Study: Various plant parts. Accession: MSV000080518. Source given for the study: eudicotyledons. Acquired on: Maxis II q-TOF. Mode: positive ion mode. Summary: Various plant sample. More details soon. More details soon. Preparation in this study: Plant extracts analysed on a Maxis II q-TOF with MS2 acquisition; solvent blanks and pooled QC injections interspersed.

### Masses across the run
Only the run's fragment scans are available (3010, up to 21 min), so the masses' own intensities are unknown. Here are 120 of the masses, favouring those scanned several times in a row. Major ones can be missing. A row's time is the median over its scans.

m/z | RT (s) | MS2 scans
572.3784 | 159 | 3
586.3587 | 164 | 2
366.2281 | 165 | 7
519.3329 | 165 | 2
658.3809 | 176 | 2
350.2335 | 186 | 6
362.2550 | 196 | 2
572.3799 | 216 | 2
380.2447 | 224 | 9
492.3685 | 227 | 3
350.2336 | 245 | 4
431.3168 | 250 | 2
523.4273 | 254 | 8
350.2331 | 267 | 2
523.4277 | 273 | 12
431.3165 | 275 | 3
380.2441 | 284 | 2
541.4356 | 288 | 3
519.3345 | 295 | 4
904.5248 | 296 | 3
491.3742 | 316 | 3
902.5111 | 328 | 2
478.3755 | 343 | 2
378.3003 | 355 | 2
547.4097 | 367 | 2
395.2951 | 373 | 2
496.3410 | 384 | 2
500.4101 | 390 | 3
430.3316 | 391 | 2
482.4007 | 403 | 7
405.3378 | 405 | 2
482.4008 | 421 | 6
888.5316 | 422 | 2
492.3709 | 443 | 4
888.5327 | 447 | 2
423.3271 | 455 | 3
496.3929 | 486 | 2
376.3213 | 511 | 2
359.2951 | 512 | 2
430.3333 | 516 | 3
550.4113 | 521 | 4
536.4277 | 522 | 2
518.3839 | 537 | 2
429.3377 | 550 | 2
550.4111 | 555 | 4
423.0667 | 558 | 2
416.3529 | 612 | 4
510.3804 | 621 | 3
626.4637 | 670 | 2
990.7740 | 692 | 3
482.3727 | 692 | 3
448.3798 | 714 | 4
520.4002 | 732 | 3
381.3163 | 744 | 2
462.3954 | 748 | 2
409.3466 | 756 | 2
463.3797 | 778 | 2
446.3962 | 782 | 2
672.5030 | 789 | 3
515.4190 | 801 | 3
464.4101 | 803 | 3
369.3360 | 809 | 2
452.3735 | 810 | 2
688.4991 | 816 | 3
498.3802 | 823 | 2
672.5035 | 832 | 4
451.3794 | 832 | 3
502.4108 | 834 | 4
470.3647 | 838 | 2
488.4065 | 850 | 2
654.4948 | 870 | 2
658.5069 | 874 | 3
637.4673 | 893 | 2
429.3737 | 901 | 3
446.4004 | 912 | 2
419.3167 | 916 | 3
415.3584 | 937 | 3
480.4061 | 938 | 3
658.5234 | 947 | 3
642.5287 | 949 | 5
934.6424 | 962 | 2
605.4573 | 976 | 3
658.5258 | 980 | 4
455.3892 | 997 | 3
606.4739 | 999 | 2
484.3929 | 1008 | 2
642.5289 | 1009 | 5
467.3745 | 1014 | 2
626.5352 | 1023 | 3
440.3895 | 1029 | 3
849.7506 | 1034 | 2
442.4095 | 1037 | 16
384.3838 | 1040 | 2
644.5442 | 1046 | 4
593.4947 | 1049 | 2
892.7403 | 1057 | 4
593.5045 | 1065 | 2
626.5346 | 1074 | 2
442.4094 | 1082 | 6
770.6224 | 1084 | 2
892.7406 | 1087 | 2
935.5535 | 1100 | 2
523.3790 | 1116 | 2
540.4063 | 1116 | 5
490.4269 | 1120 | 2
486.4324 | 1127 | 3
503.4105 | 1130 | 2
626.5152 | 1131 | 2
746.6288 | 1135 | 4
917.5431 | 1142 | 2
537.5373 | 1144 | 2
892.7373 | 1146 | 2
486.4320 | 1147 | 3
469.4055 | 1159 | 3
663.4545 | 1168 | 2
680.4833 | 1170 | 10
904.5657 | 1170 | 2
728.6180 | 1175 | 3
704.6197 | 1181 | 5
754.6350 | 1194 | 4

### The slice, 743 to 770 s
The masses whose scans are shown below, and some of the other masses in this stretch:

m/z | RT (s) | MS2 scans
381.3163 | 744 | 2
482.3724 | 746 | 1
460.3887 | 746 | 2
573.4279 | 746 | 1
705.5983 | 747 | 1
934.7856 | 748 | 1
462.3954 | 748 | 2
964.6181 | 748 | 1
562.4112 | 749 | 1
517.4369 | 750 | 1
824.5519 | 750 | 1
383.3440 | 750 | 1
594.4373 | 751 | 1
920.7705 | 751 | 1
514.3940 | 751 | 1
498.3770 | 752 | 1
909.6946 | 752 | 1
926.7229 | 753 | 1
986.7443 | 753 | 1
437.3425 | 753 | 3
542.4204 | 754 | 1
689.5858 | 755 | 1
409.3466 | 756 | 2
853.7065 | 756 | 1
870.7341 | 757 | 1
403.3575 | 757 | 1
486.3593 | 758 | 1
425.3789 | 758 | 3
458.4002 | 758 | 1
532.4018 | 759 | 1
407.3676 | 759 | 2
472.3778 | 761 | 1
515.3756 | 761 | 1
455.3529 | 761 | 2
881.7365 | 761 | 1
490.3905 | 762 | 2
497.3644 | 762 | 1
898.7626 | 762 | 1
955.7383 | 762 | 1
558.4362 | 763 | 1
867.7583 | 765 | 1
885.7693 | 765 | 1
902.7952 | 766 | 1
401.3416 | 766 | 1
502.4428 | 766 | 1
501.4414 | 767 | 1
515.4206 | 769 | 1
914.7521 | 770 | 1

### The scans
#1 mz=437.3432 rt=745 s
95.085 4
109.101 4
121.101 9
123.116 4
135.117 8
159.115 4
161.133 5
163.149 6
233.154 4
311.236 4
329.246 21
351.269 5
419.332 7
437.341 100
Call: Peaks explained: 419.332 C30H43O+, 329.246 C22H33O2+. The ion is C30H45O2+.

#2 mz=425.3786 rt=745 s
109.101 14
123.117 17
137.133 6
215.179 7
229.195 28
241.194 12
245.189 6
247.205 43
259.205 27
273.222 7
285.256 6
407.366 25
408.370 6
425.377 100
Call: Fragment formulas: 407.366 C30H47+, 259.205 C18H27O+, 247.205 C17H27O+, 241.194 C18H25+, 229.195 C17H25+, 109.101 C8H13+. The ion is C30H49O+.

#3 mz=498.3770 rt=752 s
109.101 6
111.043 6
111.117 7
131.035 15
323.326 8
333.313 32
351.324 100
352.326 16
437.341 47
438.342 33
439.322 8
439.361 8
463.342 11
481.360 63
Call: By mass alone: 111.117 C8H15+, 109.101 C8H13+.

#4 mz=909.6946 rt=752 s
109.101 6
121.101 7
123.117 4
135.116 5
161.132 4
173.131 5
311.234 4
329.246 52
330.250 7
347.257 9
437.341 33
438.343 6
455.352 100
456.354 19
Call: Fragment formulas: 455.352 C30H47O3+, 437.341 C30H45O2+, 347.257 C22H35O3+, 329.246 C22H33O2+. The ion is C60H93O6+.

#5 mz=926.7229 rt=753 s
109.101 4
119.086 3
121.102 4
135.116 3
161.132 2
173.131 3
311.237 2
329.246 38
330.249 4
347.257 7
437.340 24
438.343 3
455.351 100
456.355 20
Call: The ion is C60H96NO6+. Another ion of the same compound would help confirm this.

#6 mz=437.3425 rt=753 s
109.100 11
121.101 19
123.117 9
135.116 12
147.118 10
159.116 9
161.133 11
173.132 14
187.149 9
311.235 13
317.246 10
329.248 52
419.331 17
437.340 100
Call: Fragment formulas: 419.331 C30H43O+, 329.248 C22H33O2+, 173.132 C13H17+. The ion is C30H45O2+.

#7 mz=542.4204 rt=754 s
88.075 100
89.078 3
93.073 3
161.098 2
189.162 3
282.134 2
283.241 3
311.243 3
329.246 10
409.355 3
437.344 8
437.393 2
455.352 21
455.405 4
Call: Assigned product ions: 455.352 C30H47O3+, 329.246 C22H33O2+, 88.075 C4H10NO+. Best ion formula, uncertain: C34H56NO4+.
Structure candidates for C34H55NO4 [M+H]+, most likely first:
- CC1CCC2(C(=O)N(CCO)CCO)CCC3(C)C(=CCC4C5(C)CCC(=O)C(C)(C)C5CCC43C)C2C1C 0.18
- C=C(C)C1CCC2(C(=O)N3CCOCC3)CCC3(C)C(CCC4C5(C)CCC(O)C(C)(CO)C5CCC43C)C12 0.13
- other 0.69

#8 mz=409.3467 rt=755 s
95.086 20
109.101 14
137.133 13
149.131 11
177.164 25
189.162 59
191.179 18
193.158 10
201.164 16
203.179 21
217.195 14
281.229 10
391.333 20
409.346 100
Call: Peaks explained: 203.179 C15H23+, 177.164 C13H21+, 95.086 C7H11+. The ion is C29H45O+. Possibly formed in the source.

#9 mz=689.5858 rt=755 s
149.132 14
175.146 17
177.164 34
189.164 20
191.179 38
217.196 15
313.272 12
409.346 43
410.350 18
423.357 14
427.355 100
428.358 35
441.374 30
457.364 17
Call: Fragments: 427.355 C29H47O2+, 409.346 C29H45O+, 191.179 C14H23+, 177.164 C13H21+. Best ion formula, uncertain: C47H77O3+.

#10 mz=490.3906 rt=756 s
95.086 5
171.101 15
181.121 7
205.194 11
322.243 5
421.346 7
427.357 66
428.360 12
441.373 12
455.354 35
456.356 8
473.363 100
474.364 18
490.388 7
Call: Assigned ions: 473.363 C30H49O4+, 455.354 C30H47O3+, 427.357 C29H47O2+. The ion is C30H52NO4+.

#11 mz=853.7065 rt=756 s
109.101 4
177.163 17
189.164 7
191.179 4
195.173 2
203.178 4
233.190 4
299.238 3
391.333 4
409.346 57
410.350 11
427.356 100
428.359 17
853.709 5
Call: Fragment formulas: 427.356 C29H47O2+, 409.346 C29H45O+, 191.179 C14H23+, 189.164 C14H21+, 177.163 C13H21+, 109.101 C8H13+. Best ion formula, uncertain: C58H93O4+.

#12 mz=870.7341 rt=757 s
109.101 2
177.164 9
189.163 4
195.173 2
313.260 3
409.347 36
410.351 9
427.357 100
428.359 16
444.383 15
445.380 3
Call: Likely formula C29H46O2 ([2M+NH4]+, ion C58H96NO4+). Another ion of the same compound would help confirm this.

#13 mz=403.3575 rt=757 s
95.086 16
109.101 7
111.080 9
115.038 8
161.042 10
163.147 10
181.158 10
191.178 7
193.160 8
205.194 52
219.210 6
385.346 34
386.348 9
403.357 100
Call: Losses from the precursor: H2O to 385.346. Peaks explained: 385.346 C27H45O+, 205.194 C15H25+, 95.086 C7H11+. Likely formula C27H46O2 ([M+H]+, ion C27H47O2+).

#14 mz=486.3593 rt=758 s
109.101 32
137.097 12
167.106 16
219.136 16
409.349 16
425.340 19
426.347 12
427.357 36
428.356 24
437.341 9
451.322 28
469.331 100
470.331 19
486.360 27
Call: Losses from the precursor: NH3 to 469.331, H2O + NH3 to 451.322. Assigned ions: 469.331 C30H45O4+, 427.357 C29H47O2+, 109.101 C8H13+. Best ion formula, uncertain: C30H48NO4+.

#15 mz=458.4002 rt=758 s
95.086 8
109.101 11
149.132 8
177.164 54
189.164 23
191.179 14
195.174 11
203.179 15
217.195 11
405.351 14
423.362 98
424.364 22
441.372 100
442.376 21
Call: Fragment formulas: 441.372 C30H49O2+, 423.362 C30H47O+, 177.164 C13H21+. The ion is C30H52NO2+.

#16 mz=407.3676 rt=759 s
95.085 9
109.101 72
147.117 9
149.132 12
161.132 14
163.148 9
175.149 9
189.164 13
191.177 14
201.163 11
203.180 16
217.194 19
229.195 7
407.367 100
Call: Assigned ions: 217.194 C16H25+, 203.180 C15H23+, 109.101 C8H13+. The ion is C30H47+.
Structure candidates for C30H50O2 [M+H-2H2O]+, most likely first:
- Betulin, C=C(C)C1CCC2(CO)CCC3(C)C(CCC4C5(C)CCC(O)C(C)(C)C5CCC43C)C12 0.13
- other 0.87

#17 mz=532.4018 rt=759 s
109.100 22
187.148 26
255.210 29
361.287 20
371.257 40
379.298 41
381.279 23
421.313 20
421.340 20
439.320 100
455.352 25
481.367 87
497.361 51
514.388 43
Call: The ion is C32H54NO5+.

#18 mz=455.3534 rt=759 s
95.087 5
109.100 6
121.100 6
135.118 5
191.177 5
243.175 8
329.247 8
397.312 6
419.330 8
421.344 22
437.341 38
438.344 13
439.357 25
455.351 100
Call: Losses from the precursor: H2O to 437.341. Fragments: 437.341 C30H45O2+, 419.330 C30H43O+, 397.312 C27H41O2+, 329.247 C22H33O2+, 243.175 C17H23O+, 109.100 C8H13+. Likely formula C30H46O3 ([M+H]+, ion C30H47O3+).

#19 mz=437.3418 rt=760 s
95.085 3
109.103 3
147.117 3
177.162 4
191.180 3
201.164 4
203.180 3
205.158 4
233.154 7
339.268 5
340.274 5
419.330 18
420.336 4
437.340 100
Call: Fragment formulas: 419.330 C30H43O+, 339.268 C24H35O+, 233.154 C15H21O2+, 205.158 C14H21O+, 201.164 C15H21+, 191.180 C14H23+. The ion is C30H45O2+.

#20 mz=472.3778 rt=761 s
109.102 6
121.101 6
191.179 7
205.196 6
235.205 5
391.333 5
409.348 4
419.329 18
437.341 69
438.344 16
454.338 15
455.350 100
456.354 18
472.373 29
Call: Peaks explained: 455.350 C30H47O3+, 437.341 C30H45O2+, 419.329 C30H43O+, 191.179 C14H23+. Likely formula C30H46O3 ([M+NH4]+, ion C30H50NO3+).

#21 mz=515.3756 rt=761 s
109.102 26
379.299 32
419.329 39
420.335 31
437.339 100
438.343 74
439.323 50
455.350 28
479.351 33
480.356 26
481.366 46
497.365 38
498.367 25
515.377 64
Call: Losses from the precursor: H2O to 497.365. By mass alone: 109.102 C8H13+.

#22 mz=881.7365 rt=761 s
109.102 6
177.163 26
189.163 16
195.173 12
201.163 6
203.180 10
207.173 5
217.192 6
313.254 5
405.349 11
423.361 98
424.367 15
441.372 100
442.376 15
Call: Fragment formulas: 441.372 C30H49O2+, 423.361 C30H47O+, 177.163 C13H21+. The ion is C60H97O4+.

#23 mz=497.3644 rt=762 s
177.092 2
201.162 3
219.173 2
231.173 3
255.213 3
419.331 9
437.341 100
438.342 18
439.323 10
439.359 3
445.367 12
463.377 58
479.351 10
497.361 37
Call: Assigned product ions: 479.351 C32H47O3+, 439.323 C29H43O3+, 437.341 C30H45O2+, 419.331 C30H43O+. The ion is C32H49O4+.

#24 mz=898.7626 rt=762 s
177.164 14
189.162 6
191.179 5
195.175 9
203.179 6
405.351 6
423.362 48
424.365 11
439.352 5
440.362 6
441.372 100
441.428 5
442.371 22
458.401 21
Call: Likely formula C30H48O2 ([2M+NH4]+, ion C60H100NO4+). Another ion of the same compound would help confirm this.

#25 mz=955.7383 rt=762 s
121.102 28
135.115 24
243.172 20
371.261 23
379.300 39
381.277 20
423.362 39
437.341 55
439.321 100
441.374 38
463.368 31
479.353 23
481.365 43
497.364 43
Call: Not annotated.

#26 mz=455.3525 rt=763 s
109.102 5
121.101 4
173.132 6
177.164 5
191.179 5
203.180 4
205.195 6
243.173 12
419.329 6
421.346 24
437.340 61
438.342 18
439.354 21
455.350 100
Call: Losses from the precursor: H2O to 437.340. Likely formula C30H46O3 ([M+H]+, ion C30H47O3+).

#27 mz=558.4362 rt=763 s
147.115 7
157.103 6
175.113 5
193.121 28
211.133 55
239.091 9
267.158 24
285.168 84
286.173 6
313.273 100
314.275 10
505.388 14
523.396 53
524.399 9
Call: Losses from the precursor: H2O + NH3 to 523.396. Assigned ions: 523.396 C31H55O6+, 313.273 C19H37O3+, 211.133 C12H19O3+, 193.121 C12H17O2+. Best ion formula, uncertain: C31H60NO7+.

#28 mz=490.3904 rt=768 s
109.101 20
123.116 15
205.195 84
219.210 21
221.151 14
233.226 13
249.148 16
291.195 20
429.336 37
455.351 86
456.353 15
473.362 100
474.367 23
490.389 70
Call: Peaks explained: 473.362 C30H49O4+, 455.351 C30H47O3+. The ion is C30H52NO4+.

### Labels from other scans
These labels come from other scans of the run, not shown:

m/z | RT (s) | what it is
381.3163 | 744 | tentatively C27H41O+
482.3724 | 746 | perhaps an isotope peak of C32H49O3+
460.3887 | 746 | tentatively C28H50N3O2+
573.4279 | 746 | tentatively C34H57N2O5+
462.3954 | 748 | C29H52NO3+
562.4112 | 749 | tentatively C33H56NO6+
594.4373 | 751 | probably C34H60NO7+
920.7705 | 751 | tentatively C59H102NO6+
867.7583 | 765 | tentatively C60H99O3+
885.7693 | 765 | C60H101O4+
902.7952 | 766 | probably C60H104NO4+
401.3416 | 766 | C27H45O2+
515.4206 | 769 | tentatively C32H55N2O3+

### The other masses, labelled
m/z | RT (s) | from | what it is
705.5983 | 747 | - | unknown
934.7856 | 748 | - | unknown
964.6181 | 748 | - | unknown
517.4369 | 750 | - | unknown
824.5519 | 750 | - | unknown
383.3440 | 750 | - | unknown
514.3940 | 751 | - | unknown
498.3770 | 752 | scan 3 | unknown
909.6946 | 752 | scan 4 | C60H93O6+
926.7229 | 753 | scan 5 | probably C60H96NO6+
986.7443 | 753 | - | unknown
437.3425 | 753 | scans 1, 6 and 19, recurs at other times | C30H45O2+ (perhaps background, or a peak's tail)
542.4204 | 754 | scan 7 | tentatively C34H56NO4+
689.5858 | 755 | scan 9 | tentatively C47H77O3+
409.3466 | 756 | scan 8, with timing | probably [M+H-H2O]+ of the molecule that gives 870.7341 (C29H46O2)
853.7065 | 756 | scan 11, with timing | probably [2M+H]+ of the molecule that gives 870.7341 (C29H46O2)
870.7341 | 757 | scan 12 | probably C29H46O2 [2M+NH4]+
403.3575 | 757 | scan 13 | probably C27H46O2 [M+H]+
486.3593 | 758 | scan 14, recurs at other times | tentatively C30H48NO4+ (perhaps background, or a peak's tail)
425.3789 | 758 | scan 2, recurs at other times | C30H49O+ (perhaps background, or a peak's tail)
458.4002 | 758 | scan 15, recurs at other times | C30H52NO2+ (perhaps background, or a peak's tail)
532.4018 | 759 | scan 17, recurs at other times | C32H54NO5+ (perhaps background, or a peak's tail)
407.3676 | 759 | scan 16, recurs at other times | C30H47+ (perhaps background, or a peak's tail)
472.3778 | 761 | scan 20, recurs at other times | probably C30H46O3 [M+NH4]+ (perhaps background, or a peak's tail)
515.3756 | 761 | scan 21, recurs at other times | unknown (perhaps background, or a peak's tail)
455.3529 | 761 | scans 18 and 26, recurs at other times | probably C30H46O3 [M+H]+ (perhaps background, or a peak's tail)
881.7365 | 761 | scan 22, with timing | probably [2M+H]+ of the molecule that gives 898.7626 (C30H48O2)
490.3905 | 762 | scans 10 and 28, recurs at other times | C30H52NO4+ (perhaps background, or a peak's tail)
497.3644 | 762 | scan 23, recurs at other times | C32H49O4+ (perhaps background, or a peak's tail)
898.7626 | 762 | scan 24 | probably C30H48O2 [2M+NH4]+
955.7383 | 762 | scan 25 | unknown
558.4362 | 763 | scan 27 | tentatively C31H60NO7+
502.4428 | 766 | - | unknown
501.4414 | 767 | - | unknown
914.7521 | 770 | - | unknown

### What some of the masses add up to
- At 757 s, 3 masses probably come from one molecule, C29H46O2: 870.7341 [2M+NH4]+, 409.3466 [M+H-H2O]+ and 853.7065 [2M+H]+.
- At 762 s, 2 masses probably come from one molecule, C30H48O2: 898.7626 [2M+NH4]+ and 881.7365 [2M+H]+.